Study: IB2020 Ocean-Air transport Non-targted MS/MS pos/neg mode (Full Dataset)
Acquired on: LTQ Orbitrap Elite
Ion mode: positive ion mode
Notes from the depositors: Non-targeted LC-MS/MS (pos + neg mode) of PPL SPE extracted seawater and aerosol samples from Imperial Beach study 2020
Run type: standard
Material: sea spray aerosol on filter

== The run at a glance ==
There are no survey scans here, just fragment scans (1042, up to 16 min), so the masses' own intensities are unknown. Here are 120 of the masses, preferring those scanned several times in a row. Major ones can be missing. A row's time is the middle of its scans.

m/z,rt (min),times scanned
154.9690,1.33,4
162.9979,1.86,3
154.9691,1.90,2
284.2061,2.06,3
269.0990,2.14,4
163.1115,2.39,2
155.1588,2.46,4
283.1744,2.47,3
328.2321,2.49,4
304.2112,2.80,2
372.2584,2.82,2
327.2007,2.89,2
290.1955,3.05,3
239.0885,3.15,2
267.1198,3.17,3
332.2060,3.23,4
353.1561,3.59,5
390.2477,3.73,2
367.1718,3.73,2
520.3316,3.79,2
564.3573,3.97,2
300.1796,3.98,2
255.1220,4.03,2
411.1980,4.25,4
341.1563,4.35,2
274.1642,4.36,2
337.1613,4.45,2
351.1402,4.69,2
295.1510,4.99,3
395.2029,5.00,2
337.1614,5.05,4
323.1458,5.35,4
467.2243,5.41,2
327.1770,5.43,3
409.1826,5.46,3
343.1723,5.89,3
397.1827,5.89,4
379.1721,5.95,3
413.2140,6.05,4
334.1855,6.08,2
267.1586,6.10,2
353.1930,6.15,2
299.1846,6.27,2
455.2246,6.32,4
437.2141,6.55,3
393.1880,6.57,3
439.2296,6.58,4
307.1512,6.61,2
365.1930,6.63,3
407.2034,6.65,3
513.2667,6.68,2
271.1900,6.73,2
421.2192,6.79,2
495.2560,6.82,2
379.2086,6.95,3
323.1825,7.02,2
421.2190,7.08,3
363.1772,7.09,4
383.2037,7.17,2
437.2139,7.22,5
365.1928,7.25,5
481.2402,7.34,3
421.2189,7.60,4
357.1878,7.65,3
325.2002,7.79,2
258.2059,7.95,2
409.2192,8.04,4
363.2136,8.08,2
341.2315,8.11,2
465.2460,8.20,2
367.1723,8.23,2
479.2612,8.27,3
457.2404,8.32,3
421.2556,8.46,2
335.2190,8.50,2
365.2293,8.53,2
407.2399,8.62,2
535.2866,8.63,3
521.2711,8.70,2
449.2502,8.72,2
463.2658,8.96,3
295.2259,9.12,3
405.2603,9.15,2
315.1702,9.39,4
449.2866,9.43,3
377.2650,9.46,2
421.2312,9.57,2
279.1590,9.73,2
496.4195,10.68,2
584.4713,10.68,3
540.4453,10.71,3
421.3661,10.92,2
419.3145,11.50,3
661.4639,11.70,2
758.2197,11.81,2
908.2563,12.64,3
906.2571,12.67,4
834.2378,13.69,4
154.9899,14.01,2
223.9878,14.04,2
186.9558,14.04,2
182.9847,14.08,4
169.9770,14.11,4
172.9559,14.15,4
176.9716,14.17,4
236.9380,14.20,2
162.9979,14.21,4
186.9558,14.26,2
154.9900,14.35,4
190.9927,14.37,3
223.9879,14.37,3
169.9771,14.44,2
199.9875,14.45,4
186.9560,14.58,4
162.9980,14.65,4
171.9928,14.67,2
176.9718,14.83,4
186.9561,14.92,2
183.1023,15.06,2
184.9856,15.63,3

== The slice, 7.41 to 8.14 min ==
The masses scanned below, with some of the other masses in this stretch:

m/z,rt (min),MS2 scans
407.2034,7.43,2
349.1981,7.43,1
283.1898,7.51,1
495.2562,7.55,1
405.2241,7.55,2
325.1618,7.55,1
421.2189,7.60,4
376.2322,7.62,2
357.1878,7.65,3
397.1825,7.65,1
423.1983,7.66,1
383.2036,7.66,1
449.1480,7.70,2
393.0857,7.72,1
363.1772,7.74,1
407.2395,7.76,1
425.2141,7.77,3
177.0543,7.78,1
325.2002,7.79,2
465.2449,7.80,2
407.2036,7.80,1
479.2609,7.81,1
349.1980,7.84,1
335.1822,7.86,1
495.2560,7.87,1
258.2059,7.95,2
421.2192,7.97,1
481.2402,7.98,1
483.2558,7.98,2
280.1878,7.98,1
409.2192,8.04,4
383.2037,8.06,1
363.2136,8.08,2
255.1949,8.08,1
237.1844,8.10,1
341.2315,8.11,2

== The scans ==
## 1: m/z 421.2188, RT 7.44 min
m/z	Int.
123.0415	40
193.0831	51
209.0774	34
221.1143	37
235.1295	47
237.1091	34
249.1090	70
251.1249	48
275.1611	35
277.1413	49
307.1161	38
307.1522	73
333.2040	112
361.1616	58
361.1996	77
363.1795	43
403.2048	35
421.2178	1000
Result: Best ion formula, uncertain: C21H34NaO7+. Estimated probability 0.75.
Peaks:
  123.0415 C5H8NaO2+
  193.0831 C9H14NaO3+
  209.0774 C9H14NaO4+
  221.1143 C11H18NaO3+
  235.1295 C12H20NaO3+ (loss of C9H14O4)
  237.1091 C11H18NaO4+ (loss of C10H16O3)
  249.1090 C12H18NaO4+ (loss of C9H16O3)
  275.1611 C15H24NaO3+ (loss of C6H10O4)
  307.1161 C14H20NaO6+ (loss of C7H14O)
  361.1616 C18H26NaO6+ (loss of C3H8O)
  403.2048 C21H32NaO6+ (loss of H2O)
  421.2178 C21H34NaO7+ (precursor)

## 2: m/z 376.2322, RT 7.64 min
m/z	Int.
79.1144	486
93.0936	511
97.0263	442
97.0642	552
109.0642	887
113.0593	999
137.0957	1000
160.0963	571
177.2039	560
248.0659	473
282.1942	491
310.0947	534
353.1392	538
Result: Best ion formula, uncertain: C18H34NO7+. This spectrum alone may not be enough to confirm it.

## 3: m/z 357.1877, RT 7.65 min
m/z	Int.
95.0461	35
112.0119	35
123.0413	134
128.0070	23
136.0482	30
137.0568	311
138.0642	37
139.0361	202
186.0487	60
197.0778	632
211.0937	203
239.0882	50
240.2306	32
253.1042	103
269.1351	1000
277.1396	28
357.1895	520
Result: Best ion formula, uncertain: C16H30NaO7+. Estimated probability 0.71.
Peaks:
  123.0413 C5H8NaO2+
  137.0568 C6H10NaO2+
  139.0361 C5H8NaO3+
  197.0778 C8H14NaO4+ (loss of C8H16O3)
  211.0937 C9H16NaO4+ (loss of C7H14O3)
  239.0882 C10H16NaO5+ (loss of C6H14O2)
  269.1351 C12H22NaO5+ (loss of C4H8O2)
  357.1895 C16H30NaO7+ (precursor)

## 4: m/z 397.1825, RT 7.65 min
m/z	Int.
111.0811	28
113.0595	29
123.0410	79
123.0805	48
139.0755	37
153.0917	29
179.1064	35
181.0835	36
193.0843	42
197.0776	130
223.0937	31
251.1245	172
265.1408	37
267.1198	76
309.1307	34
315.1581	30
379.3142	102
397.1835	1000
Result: Best ion formula, uncertain: C18H30NaO8+. Estimated probability 0.59.
Peaks:
  111.0811 C7H11O+
  113.0595 C6H9O2+
  123.0410 C5H8NaO2+
  139.0755 C8H11O2+
  179.1064 C11H15O2+
  181.0835 C8H14NaO3+
  193.0843 C11H13O3+
  197.0776 C8H14NaO4+
  223.0937 C10H16NaO4+ (loss of C8H14O4)
  251.1245 C12H20NaO4+ (loss of C6H10O4)
  265.1408 C13H22NaO4+ (loss of C5H8O4)
  397.1835 C18H30NaO8+ (precursor)

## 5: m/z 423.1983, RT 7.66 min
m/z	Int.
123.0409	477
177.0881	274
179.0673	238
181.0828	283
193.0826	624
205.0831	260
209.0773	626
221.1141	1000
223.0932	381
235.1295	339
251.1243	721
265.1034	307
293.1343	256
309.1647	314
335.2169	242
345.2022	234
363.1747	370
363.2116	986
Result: Best ion formula, uncertain: C20H32NaO8+. This scan alone may not settle the call. Estimated probability 0.71.
Peaks:
  123.0409 C5H8NaO2+
  177.0881 C9H14NaO2+
  179.0673 C8H12NaO3+
  181.0828 C8H14NaO3+
  193.0826 C9H14NaO3+
  205.0831 C10H14NaO3+
  209.0773 C9H14NaO4+
  221.1141 C11H18NaO3+
  223.0932 C10H16NaO4+
  235.1295 C12H20NaO3+ (loss of C8H12O5)
  251.1243 C12H20NaO4+ (loss of C8H12O4)
  265.1034 C12H18NaO5+ (loss of C8H14O3)
  293.1343 C14H22NaO5+ (loss of C6H10O3)
  309.1647 C15H26NaO5+ (loss of C5H6O3)
  335.2169 C18H32NaO4+ (loss of C2O4)
  345.2022 C19H30NaO4+ (loss of CH2O4)
  363.1747 C18H28NaO6+ (loss of C2H4O2)

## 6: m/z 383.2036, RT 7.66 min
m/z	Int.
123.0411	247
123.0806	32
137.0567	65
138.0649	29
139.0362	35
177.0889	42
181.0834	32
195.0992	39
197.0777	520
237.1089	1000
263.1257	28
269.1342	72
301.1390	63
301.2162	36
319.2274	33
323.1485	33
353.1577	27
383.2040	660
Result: C18H32NaO7+; most likely C18H32O7 as [M+Na]+. No structure assigned. Estimated probability 0.75.
Peaks:
  123.0411 C5H8NaO2+
  137.0567 C6H10NaO2+
  177.0889 C9H14NaO2+
  197.0777 C8H14NaO4+ (loss of C10H18O3)
  237.1089 C11H18NaO4+ (loss of C7H14O3)
  269.1342 C12H22NaO5+ (loss of C6H10O2)
  383.2040 C18H32NaO7+ (precursor)

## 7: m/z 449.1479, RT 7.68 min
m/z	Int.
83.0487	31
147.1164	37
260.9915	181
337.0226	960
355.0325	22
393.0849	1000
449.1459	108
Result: Tentatively CC(C)(C)c1ccc(OP2(=O)OCC3(COP(=O)(O)OC3)CO2)c(C(C)(C)C)c1 (C19H30O8P2, [M+H]+). Estimated probability 0.51.
Peaks:
  260.9915 C5H11O8P2+ (loss of C14H20)
  337.0226 C11H15O8P2+ (loss of C8H16)
  393.0849 C15H23O8P2+ (loss of C4H8)
  449.1459 C19H31O8P2+ (precursor)
Candidates for C19H30O8P2 [M+H]+, with the chance of each:
  0.51 CC(C)(C)c1ccc(OP2(=O)OCC3(COP(=O)(O)OC3)CO2)c(C(C)(C)C)c1
  0.49 something else

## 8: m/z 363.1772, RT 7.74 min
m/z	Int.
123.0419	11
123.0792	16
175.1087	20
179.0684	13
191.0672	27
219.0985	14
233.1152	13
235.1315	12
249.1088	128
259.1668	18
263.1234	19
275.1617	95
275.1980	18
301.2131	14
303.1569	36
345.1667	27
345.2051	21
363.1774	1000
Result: C18H28NaO6+; most likely C18H28O6 as [M+Na]+. No structure assigned. Estimated probability 0.77.
Peaks:
  123.0419 C5H8NaO2+
  175.1087 C10H16NaO+ (loss of C8H12O5)
  191.0672 C9H12NaO3+ (loss of C9H16O3)
  219.0985 C11H16NaO3+ (loss of C7H12O3)
  235.1315 C14H19O3+ (loss of C4H9NaO3)
  249.1088 C12H18NaO4+ (loss of C6H10O2)
  263.1234 C13H20NaO4+ (loss of C5H8O2)
  345.1667 C18H26NaO5+ (loss of H2O)
  363.1774 C18H28NaO6+ (precursor)

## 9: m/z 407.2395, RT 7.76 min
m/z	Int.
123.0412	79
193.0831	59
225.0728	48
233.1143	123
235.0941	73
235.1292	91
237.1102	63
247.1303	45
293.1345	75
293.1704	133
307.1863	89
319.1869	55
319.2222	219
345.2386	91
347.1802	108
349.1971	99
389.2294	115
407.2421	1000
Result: C21H36NaO6+; most likely C21H36O6 as [M+Na]+. No structure assigned. Estimated probability 0.79.
Peaks:
  123.0412 C5H8NaO2+
  193.0831 C9H14NaO3+
  225.0728 C9H14NaO5+ (loss of C12H22O)
  233.1143 C12H18NaO3+ (loss of C9H18O3)
  235.0941 C11H16NaO4+ (loss of C10H20O2)
  235.1292 C12H20NaO3+ (loss of C9H16O3)
  247.1303 C13H20NaO3+ (loss of C8H16O3)
  293.1345 C14H22NaO5+ (loss of C7H14O)
  293.1704 C15H26NaO4+ (loss of C6H10O2)
  307.1863 C16H28NaO4+ (loss of C5H8O2)
  319.2222 C18H32NaO3+ (loss of C3H4O3)
  345.2386 C20H34NaO3+ (loss of CH2O3)
  347.1802 C18H28NaO5+ (loss of C3H8O)
  389.2294 C21H34NaO5+ (loss of H2O)
  407.2421 C21H36NaO6+ (precursor)

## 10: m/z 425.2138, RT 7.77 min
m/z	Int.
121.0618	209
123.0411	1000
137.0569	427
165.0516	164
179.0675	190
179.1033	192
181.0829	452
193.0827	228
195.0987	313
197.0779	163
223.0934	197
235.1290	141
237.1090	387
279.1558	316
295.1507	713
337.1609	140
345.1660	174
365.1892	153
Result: C20H34NaO8+; most likely C20H34O8 as [M+Na]+. No structure assigned. Estimated probability 0.79.
Peaks:
  121.0618 C6H10NaO+
  123.0411 C5H8NaO2+
  137.0569 C6H10NaO2+
  165.0516 C7H10NaO3+
  179.0675 C8H12NaO3+
  179.1033 C9H16NaO2+
  181.0829 C8H14NaO3+
  193.0827 C9H14NaO3+
  195.0987 C9H16NaO3+
  197.0779 C8H14NaO4+
  223.0934 C10H16NaO4+
  235.1290 C12H20NaO3+ (loss of C8H14O5)
  237.1090 C11H18NaO4+ (loss of C9H16O4)
  279.1558 C14H24NaO4+ (loss of C6H10O4)
  365.1892 C18H30NaO6+ (loss of C2H4O2)

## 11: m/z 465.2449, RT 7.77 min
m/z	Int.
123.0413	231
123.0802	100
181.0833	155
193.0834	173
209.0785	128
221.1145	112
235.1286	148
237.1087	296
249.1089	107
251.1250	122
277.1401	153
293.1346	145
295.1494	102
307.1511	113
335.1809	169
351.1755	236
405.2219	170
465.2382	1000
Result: Neutral losses: C2H4O2 to 405.2219.

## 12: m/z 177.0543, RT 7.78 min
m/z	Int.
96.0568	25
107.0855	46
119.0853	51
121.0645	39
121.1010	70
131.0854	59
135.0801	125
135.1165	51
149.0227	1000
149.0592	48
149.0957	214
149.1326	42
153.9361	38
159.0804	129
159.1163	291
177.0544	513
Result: Tentatively Monoethyl phthalate, CCOC(=O)c1ccccc1C(=O)O (C10H10O4, [M+H-H2O]+). Estimated probability 0.63.
Peaks:
  149.0227 C8H5O3+ (loss of C2H4)
  149.0592 C9H9O2+ (loss of CO)
  177.0544 C10H9O3+ (precursor)
Candidates for C10H10O4 [M+H-H2O]+, with the chance of each:
  0.63 Monoethyl phthalate, CCOC(=O)c1ccccc1C(=O)O
  0.37 something else

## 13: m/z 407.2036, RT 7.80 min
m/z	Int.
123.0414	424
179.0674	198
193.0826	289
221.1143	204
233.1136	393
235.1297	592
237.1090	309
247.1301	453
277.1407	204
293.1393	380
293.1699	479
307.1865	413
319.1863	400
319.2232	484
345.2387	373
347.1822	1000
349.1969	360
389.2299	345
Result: Neutral losses: C2H4O2 to 347.1822. Candidate ion formulas, none certain: C20H32NaO7+ 0.11.

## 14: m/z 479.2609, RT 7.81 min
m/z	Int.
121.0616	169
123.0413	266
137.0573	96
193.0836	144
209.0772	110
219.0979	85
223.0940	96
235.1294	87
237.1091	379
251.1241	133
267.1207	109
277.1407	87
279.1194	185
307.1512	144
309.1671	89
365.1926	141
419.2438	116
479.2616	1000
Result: Candidate ion formulas, none certain: C24H40NaO8+ 0.15.

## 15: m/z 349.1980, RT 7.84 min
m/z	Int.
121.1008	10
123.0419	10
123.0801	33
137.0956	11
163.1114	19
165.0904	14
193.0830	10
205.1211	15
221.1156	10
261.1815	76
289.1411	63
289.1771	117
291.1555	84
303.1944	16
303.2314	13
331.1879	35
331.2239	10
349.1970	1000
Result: C18H30NaO5+; most likely C18H30O5 as [M+Na]+. No structure assigned. This scan alone may not settle the call. Estimated probability 0.72.
Peaks:
  121.1008 C9H13+
  123.0419 C5H8NaO2+
  137.0956 C9H13O+
  163.1114 C11H15O+ (loss of C7H15NaO4)
  165.0904 C10H13O2+ (loss of C8H17NaO3)
  193.0830 C9H14NaO3+ (loss of C9H16O2)
  205.1211 C13H17O2+
  221.1156 C13H17O3+
  261.1815 C15H26NaO2+ (loss of C3H4O3)
  289.1411 C15H22NaO4+ (loss of C3H8O)
  289.1771 C16H26NaO3+ (loss of C2H4O2)
  291.1555 C15H24NaO4+ (loss of C3H6O)
  331.1879 C18H28NaO4+ (loss of H2O)
  349.1970 C18H30NaO5+ (precursor)

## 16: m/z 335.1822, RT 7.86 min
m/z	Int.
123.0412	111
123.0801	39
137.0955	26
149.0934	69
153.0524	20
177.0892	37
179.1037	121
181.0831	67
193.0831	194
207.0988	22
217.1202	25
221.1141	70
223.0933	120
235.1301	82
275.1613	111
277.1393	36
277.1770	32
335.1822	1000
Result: C17H28NaO5+; most likely C17H28O5 as [M+Na]+. No structure assigned. Estimated probability 0.91.
Peaks:
  123.0412 C5H8NaO2+
  137.0955 C9H13O+ (loss of C8H15NaO4)
  149.0934 C8H14NaO+ (loss of C9H14O4)
  153.0524 C6H10NaO3+ (loss of C11H18O2)
  177.0892 C11H13O2+
  179.1037 C9H16NaO2+ (loss of C8H12O3)
  181.0831 C8H14NaO3+ (loss of C9H14O2)
  193.0831 C9H14NaO3+ (loss of C8H14O2)
  207.0988 C10H16NaO3+ (loss of C7H12O2)
  221.1141 C11H18NaO3+ (loss of C6H10O2)
  223.0933 C10H16NaO4+ (loss of C7H12O)
  235.1301 C12H20NaO3+ (loss of C5H8O2)
  275.1613 C15H24NaO3+ (loss of C2H4O2)
  277.1393 C14H22NaO4+ (loss of C3H6O)
  335.1822 C17H28NaO5+ (precursor)

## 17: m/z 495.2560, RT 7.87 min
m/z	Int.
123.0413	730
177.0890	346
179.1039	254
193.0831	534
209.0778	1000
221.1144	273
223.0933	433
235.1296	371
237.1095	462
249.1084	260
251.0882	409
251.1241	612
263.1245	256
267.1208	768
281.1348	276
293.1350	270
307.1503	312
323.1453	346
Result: Candidate ion formulas, none certain: C24H40NaO9+ 0.15.

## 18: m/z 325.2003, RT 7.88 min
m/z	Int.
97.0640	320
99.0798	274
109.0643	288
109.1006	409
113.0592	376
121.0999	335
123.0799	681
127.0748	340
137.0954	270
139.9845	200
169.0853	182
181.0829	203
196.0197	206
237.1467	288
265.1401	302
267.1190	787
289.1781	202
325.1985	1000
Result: Best ion formula, uncertain: C18H29O5+. Estimated probability 0.60.
Peaks:
  97.0640 C6H9O+
  99.0798 C6H11O+
  109.0643 C7H9O+
  109.1006 C8H13+
  113.0592 C6H9O2+
  121.0999 C9H13+
  127.0748 C7H11O2+ (loss of C11H18O3)
  137.0954 C9H13O+ (loss of C9H16O4)
  169.0853 C9H13O3+ (loss of C9H16O2)
  237.1467 C14H21O3+ (loss of C4H8O2)
  289.1781 C18H25O3+ (loss of 2 H2O)
  325.1985 C18H29O5+ (precursor)

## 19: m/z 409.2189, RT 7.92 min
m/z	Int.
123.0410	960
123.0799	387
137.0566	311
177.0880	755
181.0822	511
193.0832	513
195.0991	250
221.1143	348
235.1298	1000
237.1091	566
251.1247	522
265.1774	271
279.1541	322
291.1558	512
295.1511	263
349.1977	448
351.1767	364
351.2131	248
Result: Neutral losses: C2H4O2 to 349.1977. Candidate ion formulas, none certain: C20H34NaO7+ 0.14.

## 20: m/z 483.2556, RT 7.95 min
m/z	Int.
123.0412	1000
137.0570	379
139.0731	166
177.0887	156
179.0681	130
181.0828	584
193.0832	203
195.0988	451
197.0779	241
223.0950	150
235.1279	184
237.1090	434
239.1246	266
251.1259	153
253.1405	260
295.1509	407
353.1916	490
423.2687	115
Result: Candidate ion formulas, none certain: C23H40NaO9+ 0.16.

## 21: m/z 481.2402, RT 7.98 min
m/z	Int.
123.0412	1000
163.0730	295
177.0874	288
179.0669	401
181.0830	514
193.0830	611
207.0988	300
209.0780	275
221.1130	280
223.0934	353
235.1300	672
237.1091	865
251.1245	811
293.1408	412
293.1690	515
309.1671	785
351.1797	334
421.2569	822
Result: No confident match or formula.

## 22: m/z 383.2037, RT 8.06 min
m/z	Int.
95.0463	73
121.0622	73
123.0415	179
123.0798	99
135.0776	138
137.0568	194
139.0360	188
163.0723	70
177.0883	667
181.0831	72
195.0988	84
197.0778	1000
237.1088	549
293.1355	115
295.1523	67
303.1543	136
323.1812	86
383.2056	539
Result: C18H32NaO7+; most likely C18H32O7 as [M+Na]+. No structure assigned. Estimated probability 0.77.
Peaks:
  95.0463 C4H8NaO+
  121.0622 C6H10NaO+
  123.0415 C5H8NaO2+
  135.0776 C7H12NaO+
  137.0568 C6H10NaO2+
  139.0360 C5H8NaO3+
  163.0723 C8H12NaO2+
  177.0883 C9H14NaO2+
  181.0831 C8H14NaO3+
  195.0988 C9H16NaO3+ (loss of C9H16O4)
  197.0778 C8H14NaO4+ (loss of C10H18O3)
  237.1088 C11H18NaO4+ (loss of C7H14O3)
  323.1812 C16H28NaO5+ (loss of C2H4O2)
  383.2056 C18H32NaO7+ (precursor)

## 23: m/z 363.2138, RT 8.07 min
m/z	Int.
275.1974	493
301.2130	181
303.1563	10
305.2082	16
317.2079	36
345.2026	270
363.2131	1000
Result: C19H32NaO5+; most likely C19H32O5 as [M+Na]+. No structure assigned. Estimated probability 0.79.
Peaks:
  301.2130 C18H30NaO2+ (loss of CH2O3)
  317.2079 C18H30NaO3+ (loss of CH2O2)
  345.2026 C19H30NaO4+ (loss of H2O)
  363.2131 C19H32NaO5+ (precursor)

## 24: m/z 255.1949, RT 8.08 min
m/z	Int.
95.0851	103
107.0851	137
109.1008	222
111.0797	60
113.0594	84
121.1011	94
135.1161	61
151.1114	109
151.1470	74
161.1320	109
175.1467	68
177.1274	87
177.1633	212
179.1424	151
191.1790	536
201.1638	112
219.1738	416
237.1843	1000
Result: Ion formula C15H27O3+; adduct and structure open. Estimated probability 1.00.
Peaks:
  95.0851 C7H11+ (loss of C8H16O3)
  107.0851 C8H11+ (loss of C7H16O3)
  109.1008 C8H13+ (loss of C7H14O3)
  111.0797 C7H11O+ (loss of C8H16O2)
  113.0594 C6H9O2+ (loss of C9H18O)
  121.1011 C9H13+ (loss of C6H14O3)
  135.1161 C10H15+ (loss of C5H12O3)
  151.1114 C10H15O+ (loss of C5H12O2)
  151.1470 C11H19+ (loss of C4H8O3)
  161.1320 C12H17+
  175.1467 C13H19+
  177.1274 C12H17O+
  177.1633 C13H21+ (loss of C2H6O3)
  179.1424 C12H19O+ (loss of C3H8O2)
  191.1790 C14H23+ (loss of CH2O2 + H2O)
  201.1638 C15H21+ (loss of 3 H2O)
  219.1738 C15H23O+ (loss of 2 H2O)
  237.1843 C15H25O2+ (loss of H2O)

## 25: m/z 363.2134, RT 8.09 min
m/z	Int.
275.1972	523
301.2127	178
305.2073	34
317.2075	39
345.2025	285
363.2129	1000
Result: C19H32NaO5+; most likely C19H32O5 as [M+Na]+. No structure assigned. Estimated probability 0.79.
Peaks:
  275.1972 C16H28NaO2+ (loss of C3H4O3)
  301.2127 C18H30NaO2+ (loss of CH2O3)
  305.2073 C17H30NaO3+ (loss of C2H2O2)
  317.2075 C18H30NaO3+ (loss of CH2O2)
  345.2025 C19H30NaO4+ (loss of H2O)
  363.2129 C19H32NaO5+ (precursor)

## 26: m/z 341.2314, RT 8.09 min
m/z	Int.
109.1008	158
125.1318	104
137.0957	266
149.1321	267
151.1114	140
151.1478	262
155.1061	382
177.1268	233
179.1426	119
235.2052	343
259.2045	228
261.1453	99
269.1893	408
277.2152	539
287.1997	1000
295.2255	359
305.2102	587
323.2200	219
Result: Appears at about the same time as scan 23, and together they fit one molecule, C19H32O5, as [M+Na]+ there and [M+H]+ here. That would make the ion C19H33O5+.
Peaks:
  109.1008 C8H13+
  125.1318 C9H17+
  137.0957 C9H13O+
  149.1321 C11H17+ (loss of C8H16O5)
  151.1114 C10H15O+ (loss of C9H18O4)
  151.1478 C11H19+ (loss of C8H14O5)
  155.1061 C9H15O2+ (loss of C10H18O3)
  177.1268 C12H17O+ (loss of C7H16O4)
  179.1426 C12H19O+ (loss of C7H14O4)
  235.2052 C16H27O+ (loss of C3H6O4)
  259.2045 C18H27O+
  269.1893 C19H25O+
  277.2152 C18H29O2+ (loss of CH2O2 + H2O)
  287.1997 C19H27O2+ (loss of 3 H2O)
  295.2255 C18H31O3+ (loss of CH2O2)
  305.2102 C19H29O3+ (loss of 2 H2O)
  323.2200 C19H31O4+ (loss of H2O)

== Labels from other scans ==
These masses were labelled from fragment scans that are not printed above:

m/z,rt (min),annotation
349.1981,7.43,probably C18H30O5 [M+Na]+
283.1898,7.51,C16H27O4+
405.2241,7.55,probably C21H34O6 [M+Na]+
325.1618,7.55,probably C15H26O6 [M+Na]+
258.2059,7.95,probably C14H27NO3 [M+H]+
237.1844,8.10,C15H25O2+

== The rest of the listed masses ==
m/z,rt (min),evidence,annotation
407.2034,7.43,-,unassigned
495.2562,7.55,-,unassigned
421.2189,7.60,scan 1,tentatively C21H34NaO7+
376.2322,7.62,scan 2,tentatively C18H34NO7+
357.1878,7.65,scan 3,tentatively C16H30NaO7+
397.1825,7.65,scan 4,tentatively C18H30NaO8+
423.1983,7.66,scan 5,tentatively C20H32NaO8+
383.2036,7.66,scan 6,probably C18H32O7 [M+Na]+
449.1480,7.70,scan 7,"tentatively CC(C)(C)c1ccc(OP2(=O)OCC3(COP(=O)(O)OC3)CO2)c(C(C)(C)C)c1, C19H30O8P2 [M+H]+, usually a lab contaminant"
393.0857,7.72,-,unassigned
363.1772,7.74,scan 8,probably C18H28O6 [M+Na]+
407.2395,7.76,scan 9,probably C21H36O6 [M+Na]+
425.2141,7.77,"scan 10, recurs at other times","probably C20H34O8 [M+Na]+ (perhaps background, or a peak's tail)"
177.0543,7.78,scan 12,"tentatively Monoethyl phthalate, C10H10O4 [M+H-H2O]+, usually a lab contaminant"
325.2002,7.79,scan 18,tentatively C18H29O5+
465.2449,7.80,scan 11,unassigned
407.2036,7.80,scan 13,unassigned
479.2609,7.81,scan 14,unassigned
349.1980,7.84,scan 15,probably C18H30O5 [M+Na]+
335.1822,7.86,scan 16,probably C17H28O5 [M+Na]+
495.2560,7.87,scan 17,unassigned
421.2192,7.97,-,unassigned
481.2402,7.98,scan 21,unassigned
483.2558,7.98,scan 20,unassigned
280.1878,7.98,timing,probably [M+Na]+ of the molecule that gives 258.2059 (C14H27NO3)
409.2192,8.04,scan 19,unassigned
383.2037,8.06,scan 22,probably C18H32O7 [M+Na]+
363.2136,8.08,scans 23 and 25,probably C19H32O5 [M+Na]+
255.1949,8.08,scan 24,C15H27O3+
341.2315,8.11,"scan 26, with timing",probably [M+H]+ of the molecule that gives 363.2136 (C19H32O5)

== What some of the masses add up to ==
- At 7.95 min, 2 masses probably come from one molecule, C14H27NO3: 258.2059 [M+H]+ and 280.1878 [M+Na]+.
- At 8.08 min, 2 masses probably come from one molecule, C19H32O5: 363.2136 [M+Na]+ and 341.2315 [M+H]+.